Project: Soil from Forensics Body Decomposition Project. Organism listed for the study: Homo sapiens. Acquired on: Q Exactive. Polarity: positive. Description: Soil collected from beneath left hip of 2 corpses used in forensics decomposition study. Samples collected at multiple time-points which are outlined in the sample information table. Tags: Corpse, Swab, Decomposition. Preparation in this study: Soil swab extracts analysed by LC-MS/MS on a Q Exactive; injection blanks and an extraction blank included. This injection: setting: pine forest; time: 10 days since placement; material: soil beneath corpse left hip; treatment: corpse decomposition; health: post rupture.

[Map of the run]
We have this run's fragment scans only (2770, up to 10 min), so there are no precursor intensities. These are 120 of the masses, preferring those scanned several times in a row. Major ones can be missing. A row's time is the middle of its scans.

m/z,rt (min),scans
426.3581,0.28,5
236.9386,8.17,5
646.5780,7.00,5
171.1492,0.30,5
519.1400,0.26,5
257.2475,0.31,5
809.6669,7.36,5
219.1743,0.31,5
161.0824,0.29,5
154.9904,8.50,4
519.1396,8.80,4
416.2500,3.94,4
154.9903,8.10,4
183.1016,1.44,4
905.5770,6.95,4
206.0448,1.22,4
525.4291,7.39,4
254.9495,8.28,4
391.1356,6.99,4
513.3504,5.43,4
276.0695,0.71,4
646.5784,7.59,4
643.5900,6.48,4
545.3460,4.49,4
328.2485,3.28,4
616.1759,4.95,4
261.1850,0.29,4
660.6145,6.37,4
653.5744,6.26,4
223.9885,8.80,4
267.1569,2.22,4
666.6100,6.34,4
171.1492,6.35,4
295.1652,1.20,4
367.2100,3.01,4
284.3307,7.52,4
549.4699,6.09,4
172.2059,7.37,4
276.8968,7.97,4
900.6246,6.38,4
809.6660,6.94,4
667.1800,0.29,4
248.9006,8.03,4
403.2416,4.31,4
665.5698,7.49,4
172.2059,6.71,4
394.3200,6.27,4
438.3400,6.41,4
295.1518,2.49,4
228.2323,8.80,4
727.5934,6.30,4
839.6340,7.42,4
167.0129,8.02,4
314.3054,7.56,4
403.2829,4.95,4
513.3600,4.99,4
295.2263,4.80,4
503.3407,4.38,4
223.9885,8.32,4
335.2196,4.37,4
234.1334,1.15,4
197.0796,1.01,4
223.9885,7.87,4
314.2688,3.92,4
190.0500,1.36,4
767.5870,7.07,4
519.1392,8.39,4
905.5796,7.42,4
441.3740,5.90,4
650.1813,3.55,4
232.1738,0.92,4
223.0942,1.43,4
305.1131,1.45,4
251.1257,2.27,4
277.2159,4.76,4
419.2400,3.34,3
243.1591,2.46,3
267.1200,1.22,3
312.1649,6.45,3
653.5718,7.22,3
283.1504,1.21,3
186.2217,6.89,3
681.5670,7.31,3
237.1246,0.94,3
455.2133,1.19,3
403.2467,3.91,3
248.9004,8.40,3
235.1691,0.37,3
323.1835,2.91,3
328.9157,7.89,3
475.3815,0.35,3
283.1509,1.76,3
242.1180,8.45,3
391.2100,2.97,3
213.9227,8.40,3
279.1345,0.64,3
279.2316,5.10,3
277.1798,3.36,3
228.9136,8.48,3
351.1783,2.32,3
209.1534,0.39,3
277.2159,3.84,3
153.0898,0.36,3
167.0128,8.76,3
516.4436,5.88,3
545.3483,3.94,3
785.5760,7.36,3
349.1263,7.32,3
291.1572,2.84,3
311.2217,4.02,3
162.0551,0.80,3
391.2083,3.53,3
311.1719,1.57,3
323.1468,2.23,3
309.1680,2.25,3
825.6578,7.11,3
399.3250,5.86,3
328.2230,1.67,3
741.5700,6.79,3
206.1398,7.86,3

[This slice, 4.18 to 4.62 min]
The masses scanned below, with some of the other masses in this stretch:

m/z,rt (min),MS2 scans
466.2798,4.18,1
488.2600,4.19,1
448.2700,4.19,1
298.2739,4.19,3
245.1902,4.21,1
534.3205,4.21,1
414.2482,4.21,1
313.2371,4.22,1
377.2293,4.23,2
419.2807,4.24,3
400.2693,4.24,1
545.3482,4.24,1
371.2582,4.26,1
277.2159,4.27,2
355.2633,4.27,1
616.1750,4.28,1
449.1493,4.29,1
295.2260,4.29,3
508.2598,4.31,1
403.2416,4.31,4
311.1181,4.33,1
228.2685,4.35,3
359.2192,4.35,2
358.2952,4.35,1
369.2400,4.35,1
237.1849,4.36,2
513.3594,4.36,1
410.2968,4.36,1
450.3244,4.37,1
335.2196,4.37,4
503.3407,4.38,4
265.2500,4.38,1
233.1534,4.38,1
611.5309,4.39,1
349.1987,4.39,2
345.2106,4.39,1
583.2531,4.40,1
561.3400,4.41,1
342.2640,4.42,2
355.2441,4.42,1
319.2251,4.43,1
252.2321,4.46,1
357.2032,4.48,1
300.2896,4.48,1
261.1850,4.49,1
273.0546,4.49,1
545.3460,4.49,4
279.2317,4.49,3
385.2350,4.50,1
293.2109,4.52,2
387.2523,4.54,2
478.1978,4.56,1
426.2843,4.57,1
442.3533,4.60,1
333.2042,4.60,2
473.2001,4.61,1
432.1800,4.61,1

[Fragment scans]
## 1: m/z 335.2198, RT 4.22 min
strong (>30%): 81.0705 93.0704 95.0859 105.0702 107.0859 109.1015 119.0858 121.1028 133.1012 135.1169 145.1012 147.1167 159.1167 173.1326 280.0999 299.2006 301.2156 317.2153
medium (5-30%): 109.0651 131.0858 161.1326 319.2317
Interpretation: Mass differences fit 2 H2O to 299.2006. Fragments with one fitting formula: 173.1326 C13H17+, 161.1326 C12H17+, 131.0858 C10H11+, 119.0858 C9H11+, 109.1015 C8H13+, 107.0859 C8H11+, 105.0702 C8H9+, 95.0859 C7H11+, 93.0704 C7H9+, 81.0705 C6H9+.

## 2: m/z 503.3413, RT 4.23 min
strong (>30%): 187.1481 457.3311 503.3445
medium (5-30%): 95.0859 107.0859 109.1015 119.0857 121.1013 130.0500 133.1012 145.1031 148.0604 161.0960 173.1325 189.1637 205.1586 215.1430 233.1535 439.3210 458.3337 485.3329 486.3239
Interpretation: Mass differences fit H2O to 485.3329. Fragments with one fitting formula: 173.1325 C13H17+, 130.0500 C5H8NO3+, 119.0857 C9H11+, 109.1015 C8H13+, 107.0859 C8H11+, 95.0859 C7H11+.

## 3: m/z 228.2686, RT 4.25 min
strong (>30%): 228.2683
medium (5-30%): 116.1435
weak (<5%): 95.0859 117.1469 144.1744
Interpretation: Composition C15H34N+; not identified further. Estimated probability 0.98.
Fragment ions:
  116.1435 C7H18N+
  228.2683 C15H34N+ (precursor)

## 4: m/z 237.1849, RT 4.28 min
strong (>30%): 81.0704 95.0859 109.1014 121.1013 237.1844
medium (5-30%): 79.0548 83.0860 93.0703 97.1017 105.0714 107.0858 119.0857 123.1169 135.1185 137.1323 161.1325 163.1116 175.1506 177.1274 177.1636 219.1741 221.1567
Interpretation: Composition C15H25O2+; not identified further. Estimated probability 1.00.
Fragment ions:
  79.0548 C6H7+
  81.0704 C6H9+
  83.0860 C6H11+
  93.0703 C7H9+
  95.0859 C7H11+
  97.1017 C7H13+
  107.0858 C8H11+
  109.1014 C8H13+
  119.0857 C9H11+
  123.1169 C9H15+
  137.1323 C10H17+
  161.1325 C12H17+
  163.1116 C11H15O+
  177.1274 C12H17O+
  177.1636 C13H21+
  219.1741 C15H23O+
  237.1844 C15H25O2+ (precursor)

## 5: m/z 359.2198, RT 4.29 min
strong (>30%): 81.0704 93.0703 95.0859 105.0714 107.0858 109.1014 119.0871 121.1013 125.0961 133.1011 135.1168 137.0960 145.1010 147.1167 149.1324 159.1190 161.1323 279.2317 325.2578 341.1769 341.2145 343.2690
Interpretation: Fragments with one fitting formula: 161.1323 C12H17+, 149.1324 C11H17+, 109.1014 C8H13+, 107.0858 C8H11+, 95.0859 C7H11+, 93.0703 C7H9+, 81.0704 C6H9+.

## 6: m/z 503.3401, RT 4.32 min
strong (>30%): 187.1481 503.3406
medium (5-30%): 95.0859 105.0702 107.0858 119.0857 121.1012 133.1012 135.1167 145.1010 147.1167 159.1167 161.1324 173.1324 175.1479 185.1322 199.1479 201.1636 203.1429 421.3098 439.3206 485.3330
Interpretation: C30H47O6+; most likely C30H46O6 as [M+H]+. No structure assigned. Estimated probability 0.92.
Fragment ions:
  95.0859 C7H11+
  105.0702 C8H9+
  107.0858 C8H11+
  119.0857 C9H11+
  161.1324 C12H17+
  173.1324 C13H17+
  175.1479 C13H19+
  185.1322 C14H17+
  187.1481 C14H19+
  199.1479 C15H19+
  201.1636 C15H21+
  203.1429 C14H19O+
  421.3098 C29H41O2+
  439.3206 C29H43O3+
  503.3406 C30H47O6+ (precursor)

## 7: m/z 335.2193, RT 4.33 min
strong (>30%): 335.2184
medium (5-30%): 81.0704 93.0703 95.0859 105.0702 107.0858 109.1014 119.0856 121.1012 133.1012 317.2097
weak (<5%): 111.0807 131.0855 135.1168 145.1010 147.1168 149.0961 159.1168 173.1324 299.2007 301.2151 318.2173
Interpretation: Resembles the [M+H-2H2O]+ spectrum of FA 18:2;O3 (m/z 293.2111); the precursor differs by +C2H2O. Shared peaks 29, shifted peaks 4. Ion formula C20H31O4+. Treat the relationship as a lead only.
Fragment ions:
  81.0704 C6H9+
  93.0703 C7H9+
  95.0859 C7H11+
  105.0702 C8H9+
  107.0858 C8H11+
  109.1014 C8H13+
  111.0807 C7H11O+
  119.0856 C9H11+
  131.0855 C10H11+
  149.0961 C10H13O+
  173.1324 C13H17+
  299.2007 C20H27O2+
  317.2097 C20H29O3+
  335.2184 C20H31O4+ (precursor)

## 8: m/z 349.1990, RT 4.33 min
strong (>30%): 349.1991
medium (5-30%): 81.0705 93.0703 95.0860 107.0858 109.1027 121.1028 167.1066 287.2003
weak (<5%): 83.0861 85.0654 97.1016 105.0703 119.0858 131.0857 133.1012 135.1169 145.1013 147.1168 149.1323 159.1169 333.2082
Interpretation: C18H30NaO5+; most likely C18H30O5 as [M+Na]+. No structure assigned. A better scan would help confirm this. Estimated probability 0.76.
Fragment ions:
  81.0705 C6H9+
  83.0861 C6H11+
  85.0654 C5H9O+
  93.0703 C7H9+
  95.0860 C7H11+
  97.1016 C7H13+
  105.0703 C8H9+
  107.0858 C8H11+
  119.0858 C9H11+
  131.0857 C10H11+
  149.1323 C11H17+
  167.1066 C10H15O2+
  287.2003 C17H28NaO2+
  349.1991 C18H30NaO5+ (precursor)

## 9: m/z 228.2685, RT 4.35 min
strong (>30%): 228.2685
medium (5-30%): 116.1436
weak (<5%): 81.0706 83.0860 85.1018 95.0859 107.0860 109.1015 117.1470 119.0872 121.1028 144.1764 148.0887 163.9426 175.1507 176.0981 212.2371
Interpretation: Composition C15H34N+; not identified further. Estimated probability 0.98. Class: Organonitrogen compounds.
Fragment ions:
  116.1436 C7H18N+
  212.2371 C14H30N+
  228.2685 C15H34N+ (precursor)

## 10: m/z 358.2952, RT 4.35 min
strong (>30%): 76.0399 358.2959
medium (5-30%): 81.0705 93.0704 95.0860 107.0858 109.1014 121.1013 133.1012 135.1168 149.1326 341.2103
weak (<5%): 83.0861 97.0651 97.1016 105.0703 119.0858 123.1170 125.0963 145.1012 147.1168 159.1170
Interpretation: Composition C20H40NO4+; not identified further. Estimated probability 1.00.
Fragment ions:
  76.0399 C2H6NO2+
  81.0705 C6H9+
  83.0861 C6H11+
  93.0704 C7H9+
  95.0860 C7H11+
  97.1016 C7H13+
  107.0858 C8H11+
  109.1014 C8H13+
  119.0858 C9H11+
  149.1326 C11H17+
  358.2959 C20H40NO4+ (precursor)

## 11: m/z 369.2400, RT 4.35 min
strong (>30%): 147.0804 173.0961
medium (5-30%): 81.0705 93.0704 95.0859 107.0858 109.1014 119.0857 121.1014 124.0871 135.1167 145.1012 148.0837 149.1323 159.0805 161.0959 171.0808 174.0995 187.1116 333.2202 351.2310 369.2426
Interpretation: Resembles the [M+H-H2O]+ spectrum of a known compound (CC(CCCO)C1CCC2C3C(O)CC4=CC(=O)C=CC4(C)C3CCC12C, m/z 355.2632); the precursor differs by +O -H2. 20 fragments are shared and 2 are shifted. Ion formula C24H33O3+. The formula is firmer than the structure.
Fragment ions:
  95.0859 C7H11+
  107.0858 C8H11+
  109.1014 C8H13+
  119.0857 C9H11+
  147.0804 C10H11O+
  149.1323 C11H17+
  159.0805 C11H11O+
  161.0959 C11H13O+
  171.0808 C12H11O+
  173.0961 C12H13O+
  187.1116 C13H15O+
  369.2426 C24H33O3+ (precursor)

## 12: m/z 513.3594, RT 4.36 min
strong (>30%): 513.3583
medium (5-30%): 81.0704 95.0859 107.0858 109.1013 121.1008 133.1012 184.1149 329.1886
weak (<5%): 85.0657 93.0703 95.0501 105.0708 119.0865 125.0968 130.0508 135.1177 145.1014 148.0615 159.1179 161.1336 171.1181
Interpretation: Fragments with one fitting formula: 171.1181 C13H15+, 161.1336 C12H17+, 130.0508 C5H8NO3+, 125.0968 C8H13O+, 119.0865 C9H11+, 109.1013 C8H13+, 107.0858 C8H11+, 105.0708 C8H9+, 95.0859 C7H11+, 95.0501 C6H7O+, 93.0703 C7H9+, 85.0657 C5H9O+, 81.0704 C6H9+.

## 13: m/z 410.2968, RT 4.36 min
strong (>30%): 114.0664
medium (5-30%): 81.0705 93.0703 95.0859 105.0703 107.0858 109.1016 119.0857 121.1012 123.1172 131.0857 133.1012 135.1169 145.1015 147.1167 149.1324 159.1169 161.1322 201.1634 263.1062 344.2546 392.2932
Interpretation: Fragments with one fitting formula: 161.1322 C12H17+, 149.1324 C11H17+, 131.0857 C10H11+, 123.1172 C9H15+, 119.0857 C9H11+, 109.1016 C8H13+, 107.0858 C8H11+, 105.0703 C8H9+, 95.0859 C7H11+, 93.0703 C7H9+, 81.0705 C6H9+.

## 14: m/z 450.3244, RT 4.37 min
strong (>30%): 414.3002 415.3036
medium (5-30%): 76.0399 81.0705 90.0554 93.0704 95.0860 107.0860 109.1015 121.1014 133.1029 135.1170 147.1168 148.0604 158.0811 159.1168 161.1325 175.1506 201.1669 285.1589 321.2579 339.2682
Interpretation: Fragments with one fitting formula: 161.1325 C12H17+, 109.1015 C8H13+, 107.0860 C8H11+, 95.0860 C7H11+, 93.0704 C7H9+, 90.0554 C3H8NO2+, 81.0705 C6H9+, 76.0399 C2H6NO2+.

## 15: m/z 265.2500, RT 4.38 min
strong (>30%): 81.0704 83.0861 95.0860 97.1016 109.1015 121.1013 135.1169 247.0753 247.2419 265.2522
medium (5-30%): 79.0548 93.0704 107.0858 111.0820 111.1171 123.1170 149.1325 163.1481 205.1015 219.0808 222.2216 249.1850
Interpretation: Composition C18H33O+; not identified further. Estimated probability 1.00.
Fragment ions:
  79.0548 C6H7+
  81.0704 C6H9+
  83.0861 C6H11+
  93.0704 C7H9+
  95.0860 C7H11+
  97.1016 C7H13+
  107.0858 C8H11+
  109.1015 C8H13+
  111.1171 C8H15+
  123.1170 C9H15+
  149.1325 C11H17+
  163.1481 C12H19+
  247.2419 C18H31+
  265.2522 C18H33O+ (precursor)

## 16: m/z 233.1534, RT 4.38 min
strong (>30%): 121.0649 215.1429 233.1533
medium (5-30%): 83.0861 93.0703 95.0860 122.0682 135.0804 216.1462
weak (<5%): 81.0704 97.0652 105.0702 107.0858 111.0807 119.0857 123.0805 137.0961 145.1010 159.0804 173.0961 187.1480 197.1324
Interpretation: Composition C15H21O2+; not identified further. Estimated probability 1.00.
Fragment ions:
  81.0704 C6H9+
  83.0861 C6H11+
  93.0703 C7H9+
  95.0860 C7H11+
  105.0702 C8H9+
  119.0857 C9H11+
  121.0649 C8H9O+
  123.0805 C8H11O+
  135.0804 C9H11O+
  159.0804 C11H11O+
  173.0961 C12H13O+
  187.1480 C14H19+
  215.1429 C15H19O+
  233.1533 C15H21O2+ (precursor)

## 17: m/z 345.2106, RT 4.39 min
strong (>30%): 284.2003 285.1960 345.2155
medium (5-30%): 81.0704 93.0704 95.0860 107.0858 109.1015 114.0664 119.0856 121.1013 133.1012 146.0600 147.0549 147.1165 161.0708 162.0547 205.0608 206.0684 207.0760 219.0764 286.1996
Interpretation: Fragments with one fitting formula: 119.0856 C9H11+, 109.1015 C8H13+, 107.0858 C8H11+, 95.0860 C7H11+, 93.0704 C7H9+, 81.0704 C6H9+.

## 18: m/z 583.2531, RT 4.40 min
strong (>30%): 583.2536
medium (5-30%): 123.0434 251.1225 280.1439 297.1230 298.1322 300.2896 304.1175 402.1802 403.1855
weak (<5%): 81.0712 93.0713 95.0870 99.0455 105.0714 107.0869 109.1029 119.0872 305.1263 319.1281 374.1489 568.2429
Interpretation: No annotation.

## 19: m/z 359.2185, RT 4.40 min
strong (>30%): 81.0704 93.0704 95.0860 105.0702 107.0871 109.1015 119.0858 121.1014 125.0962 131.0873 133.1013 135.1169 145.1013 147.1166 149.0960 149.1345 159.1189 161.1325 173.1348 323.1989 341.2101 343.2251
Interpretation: Mass differences fit H2O to 341.2101, 2 H2O to 323.1989. Fragments with one fitting formula: 161.1325 C12H17+, 119.0858 C9H11+, 109.1015 C8H13+, 105.0702 C8H9+, 95.0860 C7H11+, 93.0704 C7H9+, 81.0704 C6H9+.

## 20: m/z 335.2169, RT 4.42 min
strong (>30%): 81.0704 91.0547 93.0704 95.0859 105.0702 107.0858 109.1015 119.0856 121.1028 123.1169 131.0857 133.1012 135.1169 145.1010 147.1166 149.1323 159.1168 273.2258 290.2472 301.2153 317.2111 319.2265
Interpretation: Fragments with one fitting formula: 149.1323 C11H17+, 131.0857 C10H11+, 123.1169 C9H15+, 119.0856 C9H11+, 109.1015 C8H13+, 107.0858 C8H11+, 105.0702 C8H9+, 95.0859 C7H11+, 93.0704 C7H9+, 91.0547 C7H7+, 81.0704 C6H9+. Commonly read as 91.0547 (benzyl or tropylium), though other structures fit.

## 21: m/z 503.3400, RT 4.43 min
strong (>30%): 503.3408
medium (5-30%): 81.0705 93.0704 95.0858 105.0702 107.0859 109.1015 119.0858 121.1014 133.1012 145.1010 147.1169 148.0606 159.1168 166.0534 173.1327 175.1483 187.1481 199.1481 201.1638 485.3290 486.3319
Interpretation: Formula candidates: C30H48ClN2O2+, score 0.10. Mass differences fit H2O to 485.3290. Fragments with one fitting formula: 173.1327 C13H17+, 119.0858 C9H11+, 109.1015 C8H13+, 107.0859 C8H11+, 105.0702 C8H9+, 95.0858 C7H11+, 93.0704 C7H9+, 81.0705 C6H9+.

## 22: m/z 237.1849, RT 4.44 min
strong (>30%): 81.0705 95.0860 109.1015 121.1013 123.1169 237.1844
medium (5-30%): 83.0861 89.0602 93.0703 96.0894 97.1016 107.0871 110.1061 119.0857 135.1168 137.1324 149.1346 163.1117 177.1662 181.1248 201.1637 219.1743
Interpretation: Composition C15H25O2+; not identified further. Estimated probability 1.00.
Fragment ions:
  81.0705 C6H9+
  83.0861 C6H11+
  93.0703 C7H9+
  95.0860 C7H11+
  97.1016 C7H13+
  109.1015 C8H13+
  119.0857 C9H11+
  123.1169 C9H15+
  137.1324 C10H17+
  163.1117 C11H15O+
  201.1637 C15H21+
  219.1743 C15H23O+
  237.1844 C15H25O2+ (precursor)

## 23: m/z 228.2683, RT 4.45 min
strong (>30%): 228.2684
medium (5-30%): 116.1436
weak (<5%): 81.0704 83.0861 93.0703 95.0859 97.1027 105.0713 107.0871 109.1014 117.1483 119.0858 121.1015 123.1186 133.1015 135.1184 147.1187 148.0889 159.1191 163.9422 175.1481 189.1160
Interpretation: Composition C15H34N+; not identified further. Estimated probability 1.00. Class: Organonitrogen compounds.
Fragment ions:
  83.0861 C6H11+
  116.1436 C7H18N+
  228.2684 C15H34N+ (precursor)

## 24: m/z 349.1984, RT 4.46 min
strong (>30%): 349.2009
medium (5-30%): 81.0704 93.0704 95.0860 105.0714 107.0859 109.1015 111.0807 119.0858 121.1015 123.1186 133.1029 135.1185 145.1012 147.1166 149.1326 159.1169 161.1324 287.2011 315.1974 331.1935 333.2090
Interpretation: C18H30NaO5+; most likely C18H30O5 as [M+Na]+. No structure assigned. A better scan would help confirm this. Estimated probability 0.85.
Fragment ions:
  81.0704 C6H9+
  93.0704 C7H9+
  95.0860 C7H11+
  107.0859 C8H11+
  109.1015 C8H13+
  111.0807 C7H11O+
  119.0858 C9H11+
  149.1326 C11H17+
  161.1324 C12H17+
  349.2009 C18H30NaO5+ (precursor)

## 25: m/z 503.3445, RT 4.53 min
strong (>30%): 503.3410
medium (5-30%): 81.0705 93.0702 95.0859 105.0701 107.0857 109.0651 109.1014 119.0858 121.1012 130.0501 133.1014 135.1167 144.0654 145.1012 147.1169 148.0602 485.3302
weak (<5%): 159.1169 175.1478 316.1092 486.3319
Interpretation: Fragments with one fitting formula: 144.0654 C6H10NO3+, 130.0501 C5H8NO3+, 119.0858 C9H11+, 109.1014 C8H13+, 107.0857 C8H11+, 105.0701 C8H9+, 95.0859 C7H11+, 93.0702 C7H9+, 81.0705 C6H9+.

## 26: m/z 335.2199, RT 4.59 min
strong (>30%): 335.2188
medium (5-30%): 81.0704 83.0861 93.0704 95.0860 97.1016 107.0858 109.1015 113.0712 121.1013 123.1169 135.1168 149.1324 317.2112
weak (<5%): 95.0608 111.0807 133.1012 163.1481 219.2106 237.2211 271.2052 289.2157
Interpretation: A weak lead: FA 18:2;O2, C18H32O4, [M+Na]+. Estimated probability 0.65.
Fragment ions:
  81.0704 C6H9+
  83.0861 C6H11+
  93.0704 C7H9+
  95.0860 C7H11+
  97.1016 C7H13+
  107.0858 C8H11+
  109.1015 C8H13+
  111.0807 C7H11O+
  123.1169 C9H15+
  149.1324 C11H17+
  163.1481 C12H19+
  219.2106 C16H27+
  237.2211 C16H29O+
  271.2052 C17H28NaO+
  289.2157 C17H30NaO2+
  317.2112 C18H30NaO3+
  335.2188 C18H32NaO4+ (precursor)

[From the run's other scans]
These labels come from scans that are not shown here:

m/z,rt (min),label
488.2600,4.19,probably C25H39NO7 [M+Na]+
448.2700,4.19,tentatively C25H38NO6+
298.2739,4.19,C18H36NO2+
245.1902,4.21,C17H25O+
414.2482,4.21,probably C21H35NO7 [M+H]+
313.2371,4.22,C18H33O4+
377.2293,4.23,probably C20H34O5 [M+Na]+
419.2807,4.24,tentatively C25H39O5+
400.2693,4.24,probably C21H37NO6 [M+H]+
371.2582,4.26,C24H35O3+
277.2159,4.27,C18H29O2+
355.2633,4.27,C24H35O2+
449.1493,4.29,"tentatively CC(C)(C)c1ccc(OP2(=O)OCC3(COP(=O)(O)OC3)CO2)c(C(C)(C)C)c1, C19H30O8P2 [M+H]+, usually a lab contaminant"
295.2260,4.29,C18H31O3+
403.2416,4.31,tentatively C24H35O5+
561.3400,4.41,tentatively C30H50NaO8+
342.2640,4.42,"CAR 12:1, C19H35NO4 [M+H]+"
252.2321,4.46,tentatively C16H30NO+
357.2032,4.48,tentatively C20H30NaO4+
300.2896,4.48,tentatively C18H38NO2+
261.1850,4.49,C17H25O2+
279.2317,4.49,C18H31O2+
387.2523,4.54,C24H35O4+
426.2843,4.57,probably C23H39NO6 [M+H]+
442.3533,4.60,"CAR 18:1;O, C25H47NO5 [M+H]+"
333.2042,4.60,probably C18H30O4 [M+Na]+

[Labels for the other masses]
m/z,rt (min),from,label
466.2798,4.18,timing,probably [M+H]+ of the molecule that gives 488.2600 (C25H39NO7)
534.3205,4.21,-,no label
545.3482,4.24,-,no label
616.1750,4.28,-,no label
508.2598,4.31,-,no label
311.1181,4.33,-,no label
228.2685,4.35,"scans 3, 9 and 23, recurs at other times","C15H34N+ (perhaps background, or a peak's tail)"
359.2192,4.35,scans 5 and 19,no label
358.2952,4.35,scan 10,C20H40NO4+
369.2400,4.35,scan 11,C24H33O3+
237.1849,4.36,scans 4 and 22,C15H25O2+
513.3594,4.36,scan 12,no label
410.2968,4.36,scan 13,no label
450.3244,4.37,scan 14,no label
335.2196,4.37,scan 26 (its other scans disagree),"tentatively FA 18:2;O2, C18H32O4 [M+Na]+"
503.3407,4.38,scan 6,probably C30H46O6 [M+H]+
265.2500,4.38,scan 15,C18H33O+
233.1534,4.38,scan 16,C15H21O2+
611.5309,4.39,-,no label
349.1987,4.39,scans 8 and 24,probably C18H30O5 [M+Na]+
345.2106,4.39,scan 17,no label
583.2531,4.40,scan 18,no label
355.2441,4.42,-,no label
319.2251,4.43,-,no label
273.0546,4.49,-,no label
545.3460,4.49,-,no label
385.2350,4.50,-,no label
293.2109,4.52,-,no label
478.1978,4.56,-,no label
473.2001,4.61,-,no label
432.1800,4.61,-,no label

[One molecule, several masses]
- At 4.19 min, 2 masses probably come from one molecule, C25H39NO7: 488.2600 [M+Na]+ and 466.2798 [M+H]+.